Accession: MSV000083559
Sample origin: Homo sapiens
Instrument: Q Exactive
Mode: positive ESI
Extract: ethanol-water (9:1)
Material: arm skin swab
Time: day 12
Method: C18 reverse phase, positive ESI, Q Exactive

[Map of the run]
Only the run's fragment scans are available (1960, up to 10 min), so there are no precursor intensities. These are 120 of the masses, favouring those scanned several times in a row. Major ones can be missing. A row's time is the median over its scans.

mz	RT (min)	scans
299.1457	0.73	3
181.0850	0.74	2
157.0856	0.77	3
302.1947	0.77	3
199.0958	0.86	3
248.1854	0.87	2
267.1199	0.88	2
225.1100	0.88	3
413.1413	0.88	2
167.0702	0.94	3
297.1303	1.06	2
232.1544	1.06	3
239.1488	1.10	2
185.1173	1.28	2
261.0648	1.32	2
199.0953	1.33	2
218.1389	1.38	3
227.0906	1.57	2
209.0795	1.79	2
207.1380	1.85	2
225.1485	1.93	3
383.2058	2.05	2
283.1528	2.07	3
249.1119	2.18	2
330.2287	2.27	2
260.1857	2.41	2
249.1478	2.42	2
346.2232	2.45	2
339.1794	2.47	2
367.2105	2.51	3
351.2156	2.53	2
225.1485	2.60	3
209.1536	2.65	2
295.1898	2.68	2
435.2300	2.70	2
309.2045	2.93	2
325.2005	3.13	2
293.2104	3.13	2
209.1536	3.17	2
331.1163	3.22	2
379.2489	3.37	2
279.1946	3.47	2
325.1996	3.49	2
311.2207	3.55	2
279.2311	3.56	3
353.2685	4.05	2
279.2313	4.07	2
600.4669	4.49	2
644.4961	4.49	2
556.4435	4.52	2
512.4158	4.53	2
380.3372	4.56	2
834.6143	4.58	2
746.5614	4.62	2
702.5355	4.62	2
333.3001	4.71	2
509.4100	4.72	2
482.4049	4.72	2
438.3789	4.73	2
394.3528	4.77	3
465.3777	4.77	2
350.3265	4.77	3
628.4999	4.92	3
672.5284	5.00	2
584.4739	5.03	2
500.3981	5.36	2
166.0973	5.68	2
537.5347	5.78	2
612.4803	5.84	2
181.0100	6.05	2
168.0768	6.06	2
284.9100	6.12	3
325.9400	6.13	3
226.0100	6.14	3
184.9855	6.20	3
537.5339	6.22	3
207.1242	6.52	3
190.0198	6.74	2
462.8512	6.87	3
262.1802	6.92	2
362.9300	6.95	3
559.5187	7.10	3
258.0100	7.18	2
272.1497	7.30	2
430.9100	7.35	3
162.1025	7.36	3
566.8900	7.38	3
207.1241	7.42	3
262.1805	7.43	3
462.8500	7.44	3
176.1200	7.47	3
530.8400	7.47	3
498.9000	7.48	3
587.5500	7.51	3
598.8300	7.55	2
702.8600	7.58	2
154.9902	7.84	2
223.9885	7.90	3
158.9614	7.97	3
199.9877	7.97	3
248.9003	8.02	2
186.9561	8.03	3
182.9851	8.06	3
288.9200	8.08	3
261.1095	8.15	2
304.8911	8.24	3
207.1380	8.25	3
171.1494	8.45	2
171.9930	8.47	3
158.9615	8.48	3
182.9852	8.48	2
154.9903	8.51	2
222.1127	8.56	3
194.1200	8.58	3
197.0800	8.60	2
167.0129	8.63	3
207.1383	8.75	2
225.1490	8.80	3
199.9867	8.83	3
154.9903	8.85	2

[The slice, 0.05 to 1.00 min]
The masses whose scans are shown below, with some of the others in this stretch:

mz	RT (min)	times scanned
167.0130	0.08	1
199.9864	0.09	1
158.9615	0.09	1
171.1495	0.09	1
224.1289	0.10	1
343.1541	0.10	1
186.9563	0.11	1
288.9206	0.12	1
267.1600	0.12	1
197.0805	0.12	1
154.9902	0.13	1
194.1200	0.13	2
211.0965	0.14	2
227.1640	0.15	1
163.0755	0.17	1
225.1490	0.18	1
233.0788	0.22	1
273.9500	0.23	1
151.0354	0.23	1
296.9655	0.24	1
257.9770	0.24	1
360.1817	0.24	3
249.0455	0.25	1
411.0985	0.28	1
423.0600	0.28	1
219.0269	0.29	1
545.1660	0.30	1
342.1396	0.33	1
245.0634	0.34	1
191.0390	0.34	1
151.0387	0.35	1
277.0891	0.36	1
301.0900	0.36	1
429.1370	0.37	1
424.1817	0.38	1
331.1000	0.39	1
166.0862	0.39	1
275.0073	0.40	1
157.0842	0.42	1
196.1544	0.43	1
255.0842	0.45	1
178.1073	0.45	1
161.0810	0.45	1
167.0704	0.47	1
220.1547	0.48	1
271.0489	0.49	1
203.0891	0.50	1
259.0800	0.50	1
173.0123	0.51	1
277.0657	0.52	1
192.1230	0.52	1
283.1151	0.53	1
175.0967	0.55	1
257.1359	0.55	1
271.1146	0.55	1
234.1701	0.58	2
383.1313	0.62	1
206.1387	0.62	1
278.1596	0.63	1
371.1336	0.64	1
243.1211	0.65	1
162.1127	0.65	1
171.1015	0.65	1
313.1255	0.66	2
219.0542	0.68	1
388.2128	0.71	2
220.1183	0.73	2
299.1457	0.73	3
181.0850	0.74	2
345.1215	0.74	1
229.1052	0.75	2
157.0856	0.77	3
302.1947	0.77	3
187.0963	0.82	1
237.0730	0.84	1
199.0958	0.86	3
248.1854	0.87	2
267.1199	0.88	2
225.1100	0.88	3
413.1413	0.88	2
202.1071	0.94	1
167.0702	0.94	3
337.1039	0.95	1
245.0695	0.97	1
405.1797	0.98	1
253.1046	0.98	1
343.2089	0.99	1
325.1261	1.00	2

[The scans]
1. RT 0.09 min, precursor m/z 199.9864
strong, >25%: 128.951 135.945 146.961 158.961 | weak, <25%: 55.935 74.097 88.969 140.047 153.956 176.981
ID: Likely inorganic or metal-containing ion. Estimated probability 0.80.

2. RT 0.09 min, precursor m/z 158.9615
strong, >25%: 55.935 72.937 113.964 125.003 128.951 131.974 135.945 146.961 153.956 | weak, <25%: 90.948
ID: Likely salt cluster ion. Estimated probability 0.80.

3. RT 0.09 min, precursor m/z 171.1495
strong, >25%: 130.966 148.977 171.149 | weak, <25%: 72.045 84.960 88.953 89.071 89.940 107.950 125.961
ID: Ion formula probably C9H19N2O+. Much of the strong signal is not assigned to this ion.

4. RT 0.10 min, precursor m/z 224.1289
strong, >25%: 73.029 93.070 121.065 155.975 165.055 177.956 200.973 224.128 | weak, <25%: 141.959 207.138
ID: Ion formula C12H18NO3+; adduct and structure open. A better scan would help confirm this.

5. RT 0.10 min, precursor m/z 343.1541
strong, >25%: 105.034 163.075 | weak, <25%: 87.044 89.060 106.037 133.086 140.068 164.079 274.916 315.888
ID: [M+H]+ of C20H22O5; best candidate, uncertain: Di(propylene glycol) dibenzoate, CC(COCC(C)OC(=O)c1ccccc1)OC(=O)c1ccccc1. Estimated probability 0.61.
Peak assignments:
m/z 105.034 C7H5O+
m/z 163.075 C10H11O2+
Possible structures for C20H22O5 [M+H]+ (probability):
Di(propylene glycol) dibenzoate, CC(COCC(C)OC(=O)c1ccccc1)OC(=O)c1ccccc1 61%
2-(2-benzoyloxypropoxy)propyl benzoate, CC(COC(=O)c1ccccc1)OCC(C)OC(=O)c1ccccc1 11%
3-(3-benzoyloxypropoxy)propyl benzoate, O=C(OCCCOCCCOC(=O)c1ccccc1)c1ccccc1 10%
2-(1-benzoyloxypropan-2-yloxy)propyl benzoate, CC(COC(=O)c1ccccc1)OC(C)COC(=O)c1ccccc1 9%
other 9%

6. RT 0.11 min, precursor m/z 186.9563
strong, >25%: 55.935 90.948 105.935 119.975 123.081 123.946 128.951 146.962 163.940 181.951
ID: Likely inorganic or metal-containing ion. Estimated probability 0.80.

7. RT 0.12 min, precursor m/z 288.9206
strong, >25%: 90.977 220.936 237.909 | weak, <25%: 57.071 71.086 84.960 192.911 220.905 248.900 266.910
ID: Likely inorganic or metal-containing ion. Estimated probability 0.80.

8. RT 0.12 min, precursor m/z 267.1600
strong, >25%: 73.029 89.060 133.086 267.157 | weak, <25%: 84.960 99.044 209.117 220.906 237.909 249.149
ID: Ranked ion formulas (unconfirmed): C15H23O4+, score 0.83. Assuming C15H23O4+: assigned ions: 249.149 C15H21O3+, 209.117 C12H17O3+, 99.044 C5H7O2+, 73.029 C3H5O2+. Losses from the precursor: H2O to 249.149.

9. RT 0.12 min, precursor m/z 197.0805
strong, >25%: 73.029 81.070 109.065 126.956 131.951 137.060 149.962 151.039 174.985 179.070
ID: Ion C10H13O4+, likely [M+H]+ of C10H12O4; structure open. Estimated probability 0.89.
Peak assignments:
m/z 73.029 C3H5O2+
m/z 81.070 C6H9+
m/z 109.065 C7H9O+ loss of C3H4O3
m/z 137.060 C8H9O2+ loss of C2H4O2
m/z 151.039 C8H7O3+ loss of C2H6O
m/z 179.070 C10H11O3+ loss of H2O

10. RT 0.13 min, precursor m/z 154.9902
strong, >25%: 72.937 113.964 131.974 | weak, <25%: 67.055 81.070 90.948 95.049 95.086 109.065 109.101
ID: Probably not a sample metabolite as such: iron adduct ion, FeC4H7N2O+. Estimated probability 0.95.

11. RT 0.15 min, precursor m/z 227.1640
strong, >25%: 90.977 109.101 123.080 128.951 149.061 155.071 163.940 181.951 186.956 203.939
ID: Ion C13H23O3+, likely [M+H]+ of C13H22O3; structure open.

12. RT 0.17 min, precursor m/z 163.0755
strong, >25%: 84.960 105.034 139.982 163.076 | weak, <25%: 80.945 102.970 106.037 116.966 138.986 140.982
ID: Ion formula C10H11O2+; adduct and structure open. May be an in-source fragment. Much of the strong signal is not assigned to this ion.

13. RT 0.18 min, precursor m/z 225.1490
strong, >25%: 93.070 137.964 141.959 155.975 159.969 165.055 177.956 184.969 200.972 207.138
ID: Ion formula C13H21O3+; adduct and structure open. A better scan would help confirm this. Much of the strong signal is not assigned to this ion.

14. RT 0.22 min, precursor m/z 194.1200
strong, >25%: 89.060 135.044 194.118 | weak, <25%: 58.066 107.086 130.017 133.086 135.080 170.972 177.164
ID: Ion C11H16NO2+, likely [M+H]+ of C11H15NO2; structure open. Estimated probability 0.84.
Peak assignments:
m/z 58.066 C3H8N+
m/z 107.086 C8H11+ loss of C3H5NO2
m/z 135.044 C8H7O2+ loss of C3H9N
m/z 135.080 C9H11O+ loss of C2H5NO
m/z 194.118 precursor

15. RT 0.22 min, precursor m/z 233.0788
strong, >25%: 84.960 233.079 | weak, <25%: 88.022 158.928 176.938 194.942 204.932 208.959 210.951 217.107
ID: Ion formula C11H14NaO4+; adduct and structure open. Another ion of the same compound would help confirm this.

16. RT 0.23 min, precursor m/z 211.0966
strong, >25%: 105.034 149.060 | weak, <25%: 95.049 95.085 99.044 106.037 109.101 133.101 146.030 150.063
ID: [M+H]+ of C11H14O4; a weak lead is 2-(2-Hydroxyethoxy)ethyl benzoate, O=C(OCCOCCO)c1ccccc1 or something close to it. Estimated probability 0.52.
Peak assignments:
m/z 95.049 C6H7O+
m/z 105.034 C7H5O+
m/z 149.060 C9H9O2+ loss of C2H6O2
Possible structures for C11H14O4 [M+H]+ (probability):
2-(2-Hydroxyethoxy)ethyl benzoate, O=C(OCCOCCO)c1ccccc1 44%
other 56%

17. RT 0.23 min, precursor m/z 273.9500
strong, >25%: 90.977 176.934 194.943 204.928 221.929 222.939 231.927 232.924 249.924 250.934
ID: Likely inorganic or metal-containing ion. Estimated probability 0.80.

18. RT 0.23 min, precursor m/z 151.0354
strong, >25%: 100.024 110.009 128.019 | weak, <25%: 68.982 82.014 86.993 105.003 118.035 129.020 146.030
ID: Probably not a sample metabolite as such: magnesium adduct ion, MgC5H7N2O2+. Estimated probability 0.79.

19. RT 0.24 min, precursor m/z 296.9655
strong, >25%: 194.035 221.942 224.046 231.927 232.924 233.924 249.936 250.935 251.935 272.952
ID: Likely inorganic or metal-containing ion. Estimated probability 0.80.

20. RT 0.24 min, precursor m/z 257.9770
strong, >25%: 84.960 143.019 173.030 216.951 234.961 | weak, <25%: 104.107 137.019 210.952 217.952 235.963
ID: Likely inorganic or metal-containing ion. A better scan would help confirm this. Estimated probability 0.78.

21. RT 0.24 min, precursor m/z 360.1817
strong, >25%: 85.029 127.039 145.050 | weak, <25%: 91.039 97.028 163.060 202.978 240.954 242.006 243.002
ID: [M+NH4]+ of C20H22O5; a weak lead is Di(propylene glycol) dibenzoate, CC(COCC(C)OC(=O)c1ccccc1)OC(=O)c1ccccc1 or something close to it. Estimated probability 0.61. Likely class: Benzene and substituted derivatives. A better scan would help confirm this.
Peak assignments:
m/z 85.029 C4H5O2+
m/z 91.039 C3H7O3+
m/z 97.028 C5H5O2+
m/z 127.039 C6H7O3+
m/z 145.050 C6H9O4+
m/z 163.060 C6H11O5+
Possible structures for C20H22O5 [M+NH4]+ (probability):
Di(propylene glycol) dibenzoate, CC(COCC(C)OC(=O)c1ccccc1)OC(=O)c1ccccc1 29%
2-(2-benzoyloxypropoxy)propyl benzoate, CC(COC(=O)c1ccccc1)OCC(C)OC(=O)c1ccccc1 15%
2-(1-benzoyloxypropan-2-yloxy)propyl benzoate, CC(COC(=O)c1ccccc1)OC(C)COC(=O)c1ccccc1 8%
3-(3-benzoyloxypropoxy)propyl benzoate, O=C(OCCCOCCCOC(=O)c1ccccc1)c1ccccc1 4%
other 44%

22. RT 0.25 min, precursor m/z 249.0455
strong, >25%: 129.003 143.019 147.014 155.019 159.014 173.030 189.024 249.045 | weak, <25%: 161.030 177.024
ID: Losses from the precursor: C2H4O2 to 189.024.

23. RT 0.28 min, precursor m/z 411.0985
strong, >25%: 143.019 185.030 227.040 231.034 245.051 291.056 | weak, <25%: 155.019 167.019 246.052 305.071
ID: Ranked ion formulas (unconfirmed): C19H20N2NaO5S+, score 0.09. Losses from the precursor: C6H12O6 to 231.034.

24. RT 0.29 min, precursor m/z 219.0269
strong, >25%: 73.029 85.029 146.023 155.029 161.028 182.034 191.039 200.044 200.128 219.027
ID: Ion formula probably C6H12KO6+. A better scan would help confirm this. Much of the strong signal is not assigned to this ion.

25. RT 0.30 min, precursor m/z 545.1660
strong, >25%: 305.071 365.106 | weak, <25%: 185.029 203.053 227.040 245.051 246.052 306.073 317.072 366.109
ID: Ion formula probably C18H34NaO17+. Another ion of the same compound would help confirm this. Estimated probability 0.66.
Peak assignments:
m/z 185.029 C4H9O8+
m/z 203.053 C6H12NaO6+
m/z 227.040 C6H11O9+
m/z 245.051 C6H13O10+
m/z 305.071 C8H17O12+
m/z 317.072 C9H17O12+
m/z 365.106 C12H22NaO11+

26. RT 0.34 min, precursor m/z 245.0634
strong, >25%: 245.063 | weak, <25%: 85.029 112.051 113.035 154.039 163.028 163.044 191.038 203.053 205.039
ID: Ion formula probably C8H14NaO7+. A better scan would help confirm this.

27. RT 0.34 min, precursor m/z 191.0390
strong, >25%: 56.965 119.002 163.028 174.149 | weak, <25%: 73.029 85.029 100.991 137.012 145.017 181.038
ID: Small ions: 85.029 C4H5O2+, 73.029 C3H5O2+.

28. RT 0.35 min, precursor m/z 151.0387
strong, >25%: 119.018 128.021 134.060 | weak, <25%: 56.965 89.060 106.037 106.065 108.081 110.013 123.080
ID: Ion formula probably C8H7O3+. Another ion of the same compound would help confirm this. Much of the strong signal is not assigned to this ion.

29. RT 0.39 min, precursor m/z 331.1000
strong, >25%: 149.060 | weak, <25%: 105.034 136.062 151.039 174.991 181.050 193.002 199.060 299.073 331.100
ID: Ion formula C12H20NaO9+; adduct and structure open. Another ion of the same compound would help confirm this. Estimated probability 0.96.
Peak assignments:
m/z 105.034 C7H5O+
m/z 149.060 C9H9O2+
m/z 181.050 C9H9O4+
m/z 199.060 C9H11O5+
m/z 331.100 precursor

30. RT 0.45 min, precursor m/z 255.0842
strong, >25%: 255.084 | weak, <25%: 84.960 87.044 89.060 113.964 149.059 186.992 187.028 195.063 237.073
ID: Ion formula C10H16NaO6+; adduct and structure open. Estimated probability 0.92.
Peak assignments:
m/z 87.044 C4H7O2+
m/z 89.060 C4H9O2+
m/z 149.059 C9H9O2+
m/z 195.063 C8H12NaO4+ loss of C2H4O2
m/z 237.073 C10H14NaO5+ loss of H2O
m/z 255.084 precursor

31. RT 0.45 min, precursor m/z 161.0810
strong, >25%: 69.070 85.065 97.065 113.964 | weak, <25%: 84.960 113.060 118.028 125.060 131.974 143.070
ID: Ion C7H13O4+, likely [M+H]+ of C7H12O4; structure open. Estimated probability 0.94.
Peak assignments:
m/z 69.070 C5H9+ loss of C2H4O4
m/z 85.065 C5H9O+ loss of C2H4O3
m/z 97.065 C6H9O+ loss of CH2O2 + H2O
m/z 113.060 C6H9O2+ loss of CH4O2
m/z 125.060 C7H9O2+ loss of 2 H2O
m/z 143.070 C7H11O3+ loss of H2O

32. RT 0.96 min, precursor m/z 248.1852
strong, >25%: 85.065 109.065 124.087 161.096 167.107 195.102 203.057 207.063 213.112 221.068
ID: Ion C12H26NO4+, likely [M+NH4]+ of C12H22O4; structure open.

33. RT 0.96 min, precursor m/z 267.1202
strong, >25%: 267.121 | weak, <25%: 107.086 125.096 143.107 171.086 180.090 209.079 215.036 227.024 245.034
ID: Ion C12H20NaO5+, likely [M+Na]+ of C12H20O5; structure open.

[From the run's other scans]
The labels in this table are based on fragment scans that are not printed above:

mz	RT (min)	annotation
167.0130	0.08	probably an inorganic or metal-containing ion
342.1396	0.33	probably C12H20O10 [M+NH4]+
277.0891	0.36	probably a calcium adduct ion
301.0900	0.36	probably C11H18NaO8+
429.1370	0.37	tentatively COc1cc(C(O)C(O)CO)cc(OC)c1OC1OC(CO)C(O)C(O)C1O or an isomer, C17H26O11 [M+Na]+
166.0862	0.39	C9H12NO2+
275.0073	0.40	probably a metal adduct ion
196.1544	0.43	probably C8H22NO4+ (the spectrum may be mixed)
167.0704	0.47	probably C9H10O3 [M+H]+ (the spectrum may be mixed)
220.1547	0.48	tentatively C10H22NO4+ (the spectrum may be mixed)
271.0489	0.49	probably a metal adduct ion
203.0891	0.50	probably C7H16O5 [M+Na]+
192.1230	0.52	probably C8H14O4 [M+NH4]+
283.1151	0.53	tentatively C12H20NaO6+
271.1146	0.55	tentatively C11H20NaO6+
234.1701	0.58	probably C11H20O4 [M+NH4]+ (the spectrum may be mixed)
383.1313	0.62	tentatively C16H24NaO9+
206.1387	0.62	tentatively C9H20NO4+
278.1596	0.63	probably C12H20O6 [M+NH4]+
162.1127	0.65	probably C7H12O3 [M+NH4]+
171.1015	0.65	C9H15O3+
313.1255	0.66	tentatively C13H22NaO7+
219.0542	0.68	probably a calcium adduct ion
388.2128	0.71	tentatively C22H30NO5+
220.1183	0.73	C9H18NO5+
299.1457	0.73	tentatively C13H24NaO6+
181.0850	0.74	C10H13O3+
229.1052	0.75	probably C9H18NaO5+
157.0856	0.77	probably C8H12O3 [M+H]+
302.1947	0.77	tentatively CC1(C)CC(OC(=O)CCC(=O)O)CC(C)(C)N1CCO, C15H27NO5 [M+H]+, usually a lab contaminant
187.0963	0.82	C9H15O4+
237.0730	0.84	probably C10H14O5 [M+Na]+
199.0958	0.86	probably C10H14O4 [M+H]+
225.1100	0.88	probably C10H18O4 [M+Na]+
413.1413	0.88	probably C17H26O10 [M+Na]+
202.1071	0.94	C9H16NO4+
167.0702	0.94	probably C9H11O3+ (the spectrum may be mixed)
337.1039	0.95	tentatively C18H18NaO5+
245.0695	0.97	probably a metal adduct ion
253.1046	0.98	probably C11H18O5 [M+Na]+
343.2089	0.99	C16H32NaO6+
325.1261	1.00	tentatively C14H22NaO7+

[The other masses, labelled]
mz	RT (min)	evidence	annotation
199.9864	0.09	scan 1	probably an inorganic or metal-containing ion
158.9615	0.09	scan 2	probably a salt cluster ion
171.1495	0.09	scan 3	tentatively C9H19N2O+ (the spectrum may be mixed)
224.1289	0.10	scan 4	probably C12H18NO3+
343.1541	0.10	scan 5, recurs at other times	tentatively Di(propylene glycol) dibenzoate, C20H22O5 [M+H]+, usually a lab contaminant (perhaps background, or a peak's tail)
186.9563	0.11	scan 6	probably an inorganic or metal-containing ion
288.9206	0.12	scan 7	probably an inorganic or metal-containing ion
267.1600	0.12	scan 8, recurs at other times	unassigned (perhaps background, or a peak's tail)
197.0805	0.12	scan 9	probably C10H12O4 [M+H]+
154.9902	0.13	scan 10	probably an iron adduct ion
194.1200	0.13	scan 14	probably C11H15NO2 [M+H]+
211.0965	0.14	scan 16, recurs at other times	tentatively 2-(2-Hydroxyethoxy)ethyl benzoate or an isomer, C11H14O4 [M+H]+, usually a lab contaminant (perhaps background, or a peak's tail)
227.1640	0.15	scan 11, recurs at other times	probably C13H22O3 [M+H]+ (perhaps background, or a peak's tail)
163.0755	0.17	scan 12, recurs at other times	probably C10H11O2+ (the spectrum may be mixed) (perhaps background, or a peak's tail)
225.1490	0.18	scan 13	probably C13H21O3+ (the spectrum may be mixed)
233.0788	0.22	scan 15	probably C11H14NaO4+
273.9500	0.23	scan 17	probably an inorganic or metal-containing ion
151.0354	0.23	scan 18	probably a magnesium adduct ion
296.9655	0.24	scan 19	probably an inorganic or metal-containing ion
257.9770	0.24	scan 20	probably an inorganic or metal-containing ion
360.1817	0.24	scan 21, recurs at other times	tentatively Di(propylene glycol) dibenzoate or an isomer, C20H22O5 [M+NH4]+, usually a lab contaminant (perhaps background, or a peak's tail)
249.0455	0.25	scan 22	unassigned
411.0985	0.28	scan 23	unassigned
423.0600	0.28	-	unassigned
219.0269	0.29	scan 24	tentatively C6H12KO6+ (the spectrum may be mixed)
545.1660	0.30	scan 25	tentatively C18H34NaO17+
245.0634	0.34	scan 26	tentatively C8H14NaO7+
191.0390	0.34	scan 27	unassigned
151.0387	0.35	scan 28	tentatively C8H7O3+ (the spectrum may be mixed)
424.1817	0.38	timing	probably [M+NH4]+ of the molecule that gives 429.1370 (C17H26O11)
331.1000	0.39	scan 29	probably C12H20NaO9+
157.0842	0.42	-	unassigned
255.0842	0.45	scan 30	C10H16NaO6+
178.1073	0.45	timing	probably [M+NH4]+ of the molecule that gives 161.0810 (C7H12O4)
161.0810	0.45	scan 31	probably C7H12O4 [M+H]+
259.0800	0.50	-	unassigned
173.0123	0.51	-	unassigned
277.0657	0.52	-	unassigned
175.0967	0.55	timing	probably [M+H]+ of the molecule that gives 192.1230 (C8H14O4)
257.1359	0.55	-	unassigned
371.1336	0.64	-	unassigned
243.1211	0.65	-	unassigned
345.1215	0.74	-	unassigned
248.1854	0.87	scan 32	probably C12H22O4 [M+NH4]+
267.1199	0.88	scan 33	probably C12H20O5 [M+Na]+
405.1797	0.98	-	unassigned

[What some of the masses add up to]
- At 0.37 min, 2 masses probably come from one molecule, tentatively COc1cc(C(O)C(O)CO)cc(OC)c1OC1OC(CO)C(O)C(O)C1O or an isomer (C17H26O11): 429.1370 [M+Na]+ and 424.1817 [M+NH4]+.
- At 0.45 min, 2 masses probably come from one molecule, C7H12O4: 161.0810 [M+H]+ and 178.1073 [M+NH4]+.
- At 0.52 min, 2 masses probably come from one molecule, C8H14O4: 192.1230 [M+NH4]+ and 175.0967 [M+H]+.